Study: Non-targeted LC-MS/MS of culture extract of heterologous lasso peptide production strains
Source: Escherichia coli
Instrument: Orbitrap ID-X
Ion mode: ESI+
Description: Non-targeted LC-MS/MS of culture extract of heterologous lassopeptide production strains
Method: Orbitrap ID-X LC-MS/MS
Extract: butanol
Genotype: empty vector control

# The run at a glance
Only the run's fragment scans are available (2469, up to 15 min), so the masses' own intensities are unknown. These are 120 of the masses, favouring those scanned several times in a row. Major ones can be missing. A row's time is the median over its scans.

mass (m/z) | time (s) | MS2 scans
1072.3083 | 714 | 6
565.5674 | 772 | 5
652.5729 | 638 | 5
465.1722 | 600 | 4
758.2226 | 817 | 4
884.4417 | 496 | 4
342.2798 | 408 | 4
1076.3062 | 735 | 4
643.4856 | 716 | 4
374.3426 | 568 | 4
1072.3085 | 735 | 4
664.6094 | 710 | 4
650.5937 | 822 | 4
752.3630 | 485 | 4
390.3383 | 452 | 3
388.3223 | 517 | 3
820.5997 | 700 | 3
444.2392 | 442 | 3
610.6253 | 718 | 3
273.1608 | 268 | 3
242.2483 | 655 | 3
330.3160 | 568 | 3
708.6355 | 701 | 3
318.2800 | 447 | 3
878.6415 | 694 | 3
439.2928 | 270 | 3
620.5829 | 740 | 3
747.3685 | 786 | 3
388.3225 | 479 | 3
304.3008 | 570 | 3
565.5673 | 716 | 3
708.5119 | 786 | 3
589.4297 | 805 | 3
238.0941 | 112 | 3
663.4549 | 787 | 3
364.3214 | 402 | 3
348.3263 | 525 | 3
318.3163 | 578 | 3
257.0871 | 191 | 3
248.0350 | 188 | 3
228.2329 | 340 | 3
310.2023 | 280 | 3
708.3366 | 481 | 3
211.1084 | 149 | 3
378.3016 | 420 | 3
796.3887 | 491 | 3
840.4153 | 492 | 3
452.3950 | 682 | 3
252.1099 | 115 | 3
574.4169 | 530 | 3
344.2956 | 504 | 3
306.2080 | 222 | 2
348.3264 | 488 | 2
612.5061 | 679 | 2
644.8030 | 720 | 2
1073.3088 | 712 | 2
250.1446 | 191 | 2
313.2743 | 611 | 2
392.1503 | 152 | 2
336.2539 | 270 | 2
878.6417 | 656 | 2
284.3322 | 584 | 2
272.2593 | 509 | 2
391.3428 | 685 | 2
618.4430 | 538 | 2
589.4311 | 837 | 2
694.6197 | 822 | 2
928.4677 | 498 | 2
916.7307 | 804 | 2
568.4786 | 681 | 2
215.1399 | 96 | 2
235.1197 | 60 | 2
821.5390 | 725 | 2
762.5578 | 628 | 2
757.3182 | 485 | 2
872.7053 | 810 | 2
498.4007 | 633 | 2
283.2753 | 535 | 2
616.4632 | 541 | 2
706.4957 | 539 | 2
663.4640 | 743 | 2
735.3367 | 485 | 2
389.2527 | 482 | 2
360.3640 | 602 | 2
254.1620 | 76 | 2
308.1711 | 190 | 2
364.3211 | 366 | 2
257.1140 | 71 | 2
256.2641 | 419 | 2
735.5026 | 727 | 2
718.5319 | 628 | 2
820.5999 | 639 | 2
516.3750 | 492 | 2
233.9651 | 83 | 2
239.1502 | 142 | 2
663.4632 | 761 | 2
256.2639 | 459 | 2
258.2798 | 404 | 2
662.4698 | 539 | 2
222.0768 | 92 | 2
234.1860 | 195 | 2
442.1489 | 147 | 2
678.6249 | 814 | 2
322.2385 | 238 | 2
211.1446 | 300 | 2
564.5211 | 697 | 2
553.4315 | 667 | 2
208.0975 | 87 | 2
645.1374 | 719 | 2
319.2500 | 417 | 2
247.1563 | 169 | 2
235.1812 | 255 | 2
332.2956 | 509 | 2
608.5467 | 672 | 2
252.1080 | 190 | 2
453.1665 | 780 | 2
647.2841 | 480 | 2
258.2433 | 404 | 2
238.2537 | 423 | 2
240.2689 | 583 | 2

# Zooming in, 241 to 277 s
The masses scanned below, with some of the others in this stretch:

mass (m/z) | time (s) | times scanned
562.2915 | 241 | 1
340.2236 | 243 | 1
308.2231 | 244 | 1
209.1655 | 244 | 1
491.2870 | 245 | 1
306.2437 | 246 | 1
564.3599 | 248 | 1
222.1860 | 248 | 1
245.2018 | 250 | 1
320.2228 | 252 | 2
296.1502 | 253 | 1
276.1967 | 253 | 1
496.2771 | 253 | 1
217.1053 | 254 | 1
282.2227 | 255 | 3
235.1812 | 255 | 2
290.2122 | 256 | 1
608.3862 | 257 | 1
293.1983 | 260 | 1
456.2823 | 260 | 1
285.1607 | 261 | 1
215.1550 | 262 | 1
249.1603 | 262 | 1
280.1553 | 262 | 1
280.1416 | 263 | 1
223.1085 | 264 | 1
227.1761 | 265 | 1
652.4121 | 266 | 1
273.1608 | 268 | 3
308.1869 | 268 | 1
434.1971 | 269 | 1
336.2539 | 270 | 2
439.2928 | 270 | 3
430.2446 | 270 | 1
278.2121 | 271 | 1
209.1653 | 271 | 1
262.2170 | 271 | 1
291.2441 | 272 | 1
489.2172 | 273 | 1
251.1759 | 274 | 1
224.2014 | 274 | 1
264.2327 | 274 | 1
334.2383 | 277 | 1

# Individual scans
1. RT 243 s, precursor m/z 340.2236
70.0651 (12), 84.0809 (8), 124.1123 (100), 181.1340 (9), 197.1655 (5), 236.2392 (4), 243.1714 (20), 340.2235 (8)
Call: C17H30N3O4+; most likely C17H29N3O4 as [M+H]+. No structure assigned.
Peaks:
- 340.2235 C17H30N3O4+ (precursor)
- 197.1655 C11H21N2O+
- 181.1340 C10H17N2O+
- 124.1123 C8H14N+
- 84.0809 C5H10N+
- 70.0651 C4H8N+

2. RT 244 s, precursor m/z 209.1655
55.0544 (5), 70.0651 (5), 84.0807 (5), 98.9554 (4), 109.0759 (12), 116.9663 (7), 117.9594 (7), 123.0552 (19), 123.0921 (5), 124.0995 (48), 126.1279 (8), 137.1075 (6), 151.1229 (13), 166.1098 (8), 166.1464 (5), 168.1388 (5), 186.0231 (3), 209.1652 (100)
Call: C12H21N2O+; most likely C12H20N2O as [M+H]+. No structure assigned.
Peaks:
- 209.1652 C12H21N2O+ (precursor)
- 168.1388 C10H18NO+ loss of C2H3N
- 166.1098 C9H14N2O+•
- 151.1229 C9H15N2+ loss of C3H6O
- 137.1075 C8H13N2+ loss of C4H8O
- 126.1279 C8H16N+ loss of C4H5NO
- 123.0921 C7H11N2+ loss of C5H10O
- 123.0552 C6H7N2O+ loss of C6H14
- 109.0759 C6H9N2+
- 84.0807 C5H10N+
- 70.0651 C4H8N+
- 55.0544 C4H7+

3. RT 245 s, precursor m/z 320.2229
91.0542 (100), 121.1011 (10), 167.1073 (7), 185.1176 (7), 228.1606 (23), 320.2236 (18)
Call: Ion formula C19H30NO3+; adduct and structure open.
Peaks:
- 320.2236 C19H30NO3+ (precursor)
- 185.1176 C10H17O3+
- 167.1073 C10H15O2+
- 121.1011 C9H13+
- 91.0542 C7H7+

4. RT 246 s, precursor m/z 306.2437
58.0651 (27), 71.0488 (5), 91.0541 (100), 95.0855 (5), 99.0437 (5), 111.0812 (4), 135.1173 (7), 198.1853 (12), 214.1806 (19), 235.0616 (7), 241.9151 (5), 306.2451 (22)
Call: Ion formula C19H32NO2+; adduct and structure open.
Peaks:
- 306.2451 C19H32NO2+ (precursor)
- 214.1806 C12H24NO2+ loss of C7H8
- 198.1853 C12H24NO+
- 135.1173 C10H15+
- 111.0812 C7H11O+
- 99.0437 C5H7O2+
- 95.0855 C7H11+
- 91.0541 C7H7+
- 71.0488 C4H7O+
- 58.0651 C3H8N+

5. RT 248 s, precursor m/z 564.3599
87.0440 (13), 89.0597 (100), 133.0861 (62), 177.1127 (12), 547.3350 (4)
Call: Level 2: dodecaethylene glycol | C24H50O13 | [M+NH4]+ | C(COCCO)OCCOCCOCCOCCOCCOCCOCCOCCOCCOCCO.
Peaks:
- 177.1127 C8H17O4+
- 133.0861 C6H13O3+
- 89.0597 C4H9O2+
- 87.0440 C4H7O2+

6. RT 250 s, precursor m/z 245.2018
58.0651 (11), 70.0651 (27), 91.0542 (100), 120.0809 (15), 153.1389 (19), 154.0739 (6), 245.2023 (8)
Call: Ion formula C16H25N2+; adduct and structure open.
Peaks:
- 245.2023 C16H25N2+ (precursor)
- 153.1389 C9H17N2+ loss of C7H8
- 120.0809 C8H10N+
- 91.0542 C7H7+
- 70.0651 C4H8N+
- 58.0651 C3H8N+

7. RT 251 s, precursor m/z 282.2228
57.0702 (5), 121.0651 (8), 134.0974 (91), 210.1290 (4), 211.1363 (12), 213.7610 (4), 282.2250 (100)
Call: Fragments with one fitting formula: 57.0702 C4H9+. Formula: undetermined. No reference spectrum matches.

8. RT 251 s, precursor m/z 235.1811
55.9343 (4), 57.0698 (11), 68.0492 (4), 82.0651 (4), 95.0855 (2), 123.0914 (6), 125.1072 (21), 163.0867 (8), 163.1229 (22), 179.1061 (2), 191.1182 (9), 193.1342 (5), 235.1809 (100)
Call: Ion formula C14H23N2O+; adduct and structure open.
Peaks:
- 235.1809 C14H23N2O+ (precursor)
- 193.1342 C11H17N2O+ loss of C3H6
- 191.1182 C11H15N2O+ loss of C3H8
- 163.1229 C10H15N2+ loss of C4H8O
- 163.0867 C9H11N2O+ loss of C5H12
- 125.1072 C7H13N2+
- 123.0914 C7H11N2+
- 95.0855 C7H11+
- 82.0651 C5H8N+
- 68.0492 C4H6N+
- 57.0698 C4H9+

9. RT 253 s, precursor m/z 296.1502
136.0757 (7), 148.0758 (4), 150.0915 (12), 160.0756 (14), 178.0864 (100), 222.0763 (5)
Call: Ion formula C15H22NO5+; adduct and structure open.
Peaks:
- 222.0763 C11H12NO4+ loss of C4H10O
- 178.0864 C10H12NO2+
- 160.0756 C10H10NO+
- 150.0915 C9H12NO+
- 148.0758 C9H10NO+
- 136.0757 C8H10NO+

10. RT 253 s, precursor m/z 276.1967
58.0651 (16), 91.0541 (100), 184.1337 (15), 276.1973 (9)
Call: Ion formula C17H26NO2+; adduct and structure open.
Peaks:
- 276.1973 C17H26NO2+ (precursor)
- 184.1337 C10H18NO2+ loss of C7H8
- 91.0541 C7H7+
- 58.0651 C3H8N+

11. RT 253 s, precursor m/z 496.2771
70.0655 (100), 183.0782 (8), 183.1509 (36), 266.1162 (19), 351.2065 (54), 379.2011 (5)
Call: C23H38N5O7+; most likely C23H37N5O7 as [M+H]+. No structure assigned. Likely class: Polypeptides.
Chance of each structure for C23H37N5O7 [M+H]+:
- CCC(C)C(NC(=O)C1CCCN1C(=O)CNC(=O)C1CCC(=O)N1)C(=O)NC(C(=O)O)C(C)C (in silico), p=8%
- CC(C)CC(NC(=O)C1CCCN1C(=O)CNC(=O)C1CCC(=O)N1)C(=O)NC(C(=O)O)C(C)C (in silico), p=6%
- none of these, p=86%
Peaks:
- 351.2065 C22H27N2O2+
- 266.1162 C15H14N4O+•
- 70.0655 C4H8N+

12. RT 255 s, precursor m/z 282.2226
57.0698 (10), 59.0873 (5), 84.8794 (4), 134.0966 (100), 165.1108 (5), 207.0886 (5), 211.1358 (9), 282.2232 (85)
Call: Tentatively N-phenyl-4-(2,4,4-trimethylpentan-2-yl)aniline, CC(C)(C)CC(C)(C)c1ccc(Nc2ccccc2)cc1 (C20H27N, [M+H]+).
Chance of each structure for C20H27N [M+H]+:
- N-phenyl-4-(2,4,4-trimethylpentan-2-yl)aniline, CC(C)(C)CC(C)(C)c1ccc(Nc2ccccc2)cc1, p=54%
- DBDPA, CC(C)(C)c1ccc(Nc2ccc(C(C)(C)C)cc2)cc1, p=10%
- 4-(2-methylheptan-2-yl)-N-phenylaniline, CCCCCC(C)(C)c1ccc(Nc2ccccc2)cc1, p=6%
- none of these, p=30%
Peaks:
- 282.2232 C20H28N+ (precursor)
- 134.0966 C9H12N+
- 57.0698 C4H9+

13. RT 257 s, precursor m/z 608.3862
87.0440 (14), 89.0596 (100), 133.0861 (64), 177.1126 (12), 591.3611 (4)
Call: [M+NH4]+ of C26H54O14. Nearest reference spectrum HO-PEG13-OH, OCCOCCOCCOCCOCCOCCOCCOCCOCCOCCOCCOCCOCCO; the fit is partial, so an isomer is as likely.
Peaks:
- 177.1126 C8H17O4+
- 133.0861 C6H13O3+
- 89.0596 C4H9O2+
- 87.0440 C4H7O2+

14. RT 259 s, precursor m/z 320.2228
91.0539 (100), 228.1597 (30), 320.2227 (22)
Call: Ion formula C19H30NO3+; adduct and structure open.
Peaks:
- 320.2227 C19H30NO3+ (precursor)
- 228.1597 C12H22NO3+ loss of C7H8
- 91.0539 C7H7+

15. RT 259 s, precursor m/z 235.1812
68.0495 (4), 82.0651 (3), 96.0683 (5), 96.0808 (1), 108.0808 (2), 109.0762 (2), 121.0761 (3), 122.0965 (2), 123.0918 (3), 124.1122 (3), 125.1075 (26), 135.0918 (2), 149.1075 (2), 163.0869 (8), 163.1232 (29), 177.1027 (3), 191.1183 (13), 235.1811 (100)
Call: Ion formula C14H23N2O+; adduct and structure open.
Peaks:
- 235.1811 C14H23N2O+ (precursor)
- 191.1183 C11H15N2O+ loss of C3H8
- 177.1027 C10H13N2O+ loss of C4H10
- 163.1232 C10H15N2+ loss of C4H8O
- 163.0869 C9H11N2O+ loss of C5H12
- 149.1075 C9H13N2+ loss of C5H10O
- 135.0918 C8H11N2+
- 125.1075 C7H13N2+
- 124.1122 C8H14N+
- 123.0918 C7H11N2+
- 122.0965 C8H12N+
- 121.0761 C7H9N2+
- 109.0762 C6H9N2+
- 108.0808 C7H10N+
- 96.0808 C6H10N+
- 82.0651 C5H8N+
- 68.0495 C4H6N+

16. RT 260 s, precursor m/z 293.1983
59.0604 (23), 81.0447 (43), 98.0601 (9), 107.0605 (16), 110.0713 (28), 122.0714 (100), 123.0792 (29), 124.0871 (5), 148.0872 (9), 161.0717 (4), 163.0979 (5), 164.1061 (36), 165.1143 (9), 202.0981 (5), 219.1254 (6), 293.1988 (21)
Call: Fragments with one fitting formula: 163.0979 C8H11N4+, 148.0872 C8H10N3+, 122.0714 C6H8N3+, 110.0713 C5H8N3+, 107.0605 C6H7N2+, 98.0601 C5H8NO+, 81.0447 C4H5N2+, 59.0604 C2H7N2+. Possible markers: 110.0713 (histidine immonium). Candidate ion formulas, none certain: C15H25N4O2+, score 0.25. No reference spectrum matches.

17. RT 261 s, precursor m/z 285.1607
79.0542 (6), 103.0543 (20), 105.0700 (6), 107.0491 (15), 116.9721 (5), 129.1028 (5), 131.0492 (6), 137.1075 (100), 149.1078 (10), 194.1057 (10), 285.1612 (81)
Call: Ion formula C17H21N2O2+; adduct and structure open.
Peaks:
- 285.1612 C17H21N2O2+ (precursor)
- 194.1057 C10H14N2O2+•
- 149.1078 C9H13N2+
- 137.1075 C8H13N2+
- 131.0492 C9H7O+
- 129.1028 C6H13N2O+
- 107.0491 C7H7O+
- 105.0700 C8H9+
- 103.0543 C8H7+
- 79.0542 C6H7+

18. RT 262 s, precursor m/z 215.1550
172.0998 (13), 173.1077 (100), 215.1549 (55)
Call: C14H19N2+; most likely C14H18N2 as [M+H]+. No structure assigned.
Peaks:
- 215.1549 C14H19N2+ (precursor)
- 173.1077 C11H13N2+ loss of C3H6
- 172.0998 C11H12N2+•

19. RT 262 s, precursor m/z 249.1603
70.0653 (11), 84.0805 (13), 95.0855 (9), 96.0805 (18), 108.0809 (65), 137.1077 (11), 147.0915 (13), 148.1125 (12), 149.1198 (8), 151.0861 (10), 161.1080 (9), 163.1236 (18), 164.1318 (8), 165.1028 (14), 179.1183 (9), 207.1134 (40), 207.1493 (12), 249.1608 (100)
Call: Ion formula probably C14H21N2O2+.
Peaks:
- 249.1608 C14H21N2O2+ (precursor)
- 207.1493 C12H19N2O+ loss of C2H2O
- 207.1134 C11H15N2O2+ loss of C3H6
- 179.1183 C10H15N2O+ loss of C4H6O
- 165.1028 C9H13N2O+ loss of C5H8O
- 163.1236 C10H15N2+ loss of C4H6O2
- 161.1080 C10H13N2+ loss of C4H8O2
- 151.0861 C8H11N2O+ loss of C6H10O
- 149.1198 C10H15N+•
- 148.1125 C10H14N+
- 147.0915 C9H11N2+
- 137.1077 C8H13N2+
- 108.0809 C7H10N+
- 96.0805 C6H10N+
- 95.0855 C7H11+
- 84.0805 C5H10N+
- 70.0653 C4H8N+

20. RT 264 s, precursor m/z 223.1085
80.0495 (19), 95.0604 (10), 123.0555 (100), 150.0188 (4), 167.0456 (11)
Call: C11H15N2O3+; most likely C11H14N2O3 as [M+H]+. No structure assigned.
Peaks:
- 167.0456 C7H7N2O3+ loss of C4H8
- 150.0188 C7H4NO3+ loss of C4H11N
- 123.0555 C6H7N2O+
- 95.0604 C5H7N2+
- 80.0495 C5H6N+

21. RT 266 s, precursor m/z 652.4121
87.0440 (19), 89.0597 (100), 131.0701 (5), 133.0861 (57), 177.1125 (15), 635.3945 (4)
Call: Tentative: HO-PEG14-OH (C28H58O15, [M+NH4]+), C(COCCOCCOCCOCCOCCOCCOCCOCCO)OCCOCCOCCOCCOCCO, or a close isomer.
Peaks:
- 177.1125 C8H17O4+
- 133.0861 C6H13O3+
- 131.0701 C6H11O3+
- 89.0597 C4H9O2+
- 87.0440 C4H7O2+

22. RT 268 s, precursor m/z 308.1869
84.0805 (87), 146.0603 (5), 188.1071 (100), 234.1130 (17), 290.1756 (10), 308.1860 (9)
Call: C17H26NO4+; most likely C17H25NO4 as [M+H]+. No structure assigned.
Peaks:
- 308.1860 C17H26NO4+ (precursor)
- 290.1756 C17H24NO3+ loss of H2O
- 234.1130 C13H16NO3+ loss of C4H10O
- 188.1071 C12H14NO+
- 146.0603 C9H8NO+
- 84.0805 C5H10N+

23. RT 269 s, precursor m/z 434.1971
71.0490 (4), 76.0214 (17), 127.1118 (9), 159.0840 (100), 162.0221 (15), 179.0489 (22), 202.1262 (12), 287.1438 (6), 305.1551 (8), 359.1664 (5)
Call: C18H32N3O7S+; most likely C18H31N3O7S as [M+H]+. No structure assigned.
Chance of each structure for C18H31N3O7S [M+H]+:
- CCCCCC(=O)CCSCC(NC(=O)CCC(N)C(=O)O)C(=O)NCC(=O)O (in silico), p=21%
- none of these, p=79%
Peaks:
- 202.1262 C10H20NOS+
- 162.0221 C5H8NO3S+
- 159.0840 C8H15OS+
- 127.1118 C8H15O+
- 76.0214 C2H6NS+
- 71.0490 C4H7O+

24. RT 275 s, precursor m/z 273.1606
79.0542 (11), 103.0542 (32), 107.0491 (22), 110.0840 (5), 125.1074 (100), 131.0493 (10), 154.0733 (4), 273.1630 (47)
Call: C16H21N2O2+; most likely C16H20N2O2 as [M+H]+. No structure assigned.
Peaks:
- 273.1630 C16H21N2O2+ (precursor)
- 131.0493 C9H7O+
- 125.1074 C7H13N2+
- 107.0491 C7H7O+
- 103.0542 C8H7+
- 79.0542 C6H7+

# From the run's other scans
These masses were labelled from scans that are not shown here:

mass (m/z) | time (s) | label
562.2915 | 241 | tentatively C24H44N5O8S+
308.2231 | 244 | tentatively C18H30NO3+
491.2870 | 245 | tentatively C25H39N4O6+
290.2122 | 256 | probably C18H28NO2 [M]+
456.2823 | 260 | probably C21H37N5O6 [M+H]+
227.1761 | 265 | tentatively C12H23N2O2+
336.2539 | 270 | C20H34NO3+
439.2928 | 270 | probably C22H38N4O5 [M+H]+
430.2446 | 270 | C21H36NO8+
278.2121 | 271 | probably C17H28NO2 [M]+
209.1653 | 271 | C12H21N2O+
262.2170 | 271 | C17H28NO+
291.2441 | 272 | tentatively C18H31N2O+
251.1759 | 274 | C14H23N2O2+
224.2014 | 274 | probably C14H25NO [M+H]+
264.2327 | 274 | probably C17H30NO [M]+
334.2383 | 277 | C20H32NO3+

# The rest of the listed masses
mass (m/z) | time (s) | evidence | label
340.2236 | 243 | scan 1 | probably C17H29N3O4 [M+H]+
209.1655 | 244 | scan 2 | probably C12H20N2O [M+H]+
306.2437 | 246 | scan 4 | C19H32NO2+
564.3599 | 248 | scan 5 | putatively dodecaethylene glycol, C24H50O13 [M+NH4]+, usually a lab contaminant
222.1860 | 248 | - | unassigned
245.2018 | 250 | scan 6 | C16H25N2+
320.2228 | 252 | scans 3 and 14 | C19H30NO3+
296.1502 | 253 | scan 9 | C15H22NO5+
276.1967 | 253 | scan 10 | C17H26NO2+
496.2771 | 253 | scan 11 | probably C23H37N5O7 [M+H]+
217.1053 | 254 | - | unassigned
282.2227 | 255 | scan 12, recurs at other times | tentatively N-phenyl-4-(2,4,4-trimethylpentan-2-yl)aniline, C20H27N [M+H]+, usually a lab contaminant (perhaps background, or a peak's tail)
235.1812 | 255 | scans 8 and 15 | C14H23N2O+
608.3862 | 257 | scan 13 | tentatively HO-PEG13-OH or an isomer, C26H54O14 [M+NH4]+, usually a lab contaminant
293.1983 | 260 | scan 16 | unassigned
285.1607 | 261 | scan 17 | C17H21N2O2+
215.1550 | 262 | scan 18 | probably C14H18N2 [M+H]+
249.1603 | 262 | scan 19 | tentatively C14H21N2O2+
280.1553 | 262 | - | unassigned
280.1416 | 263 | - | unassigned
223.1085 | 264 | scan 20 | probably C11H14N2O3 [M+H]+
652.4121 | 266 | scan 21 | tentatively HO-PEG14-OH or an isomer, C28H58O15 [M+NH4]+, usually a lab contaminant
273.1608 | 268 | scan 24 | probably C16H20N2O2 [M+H]+
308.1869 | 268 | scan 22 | probably C17H25NO4 [M+H]+
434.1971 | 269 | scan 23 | probably C18H31N3O7S [M+H]+
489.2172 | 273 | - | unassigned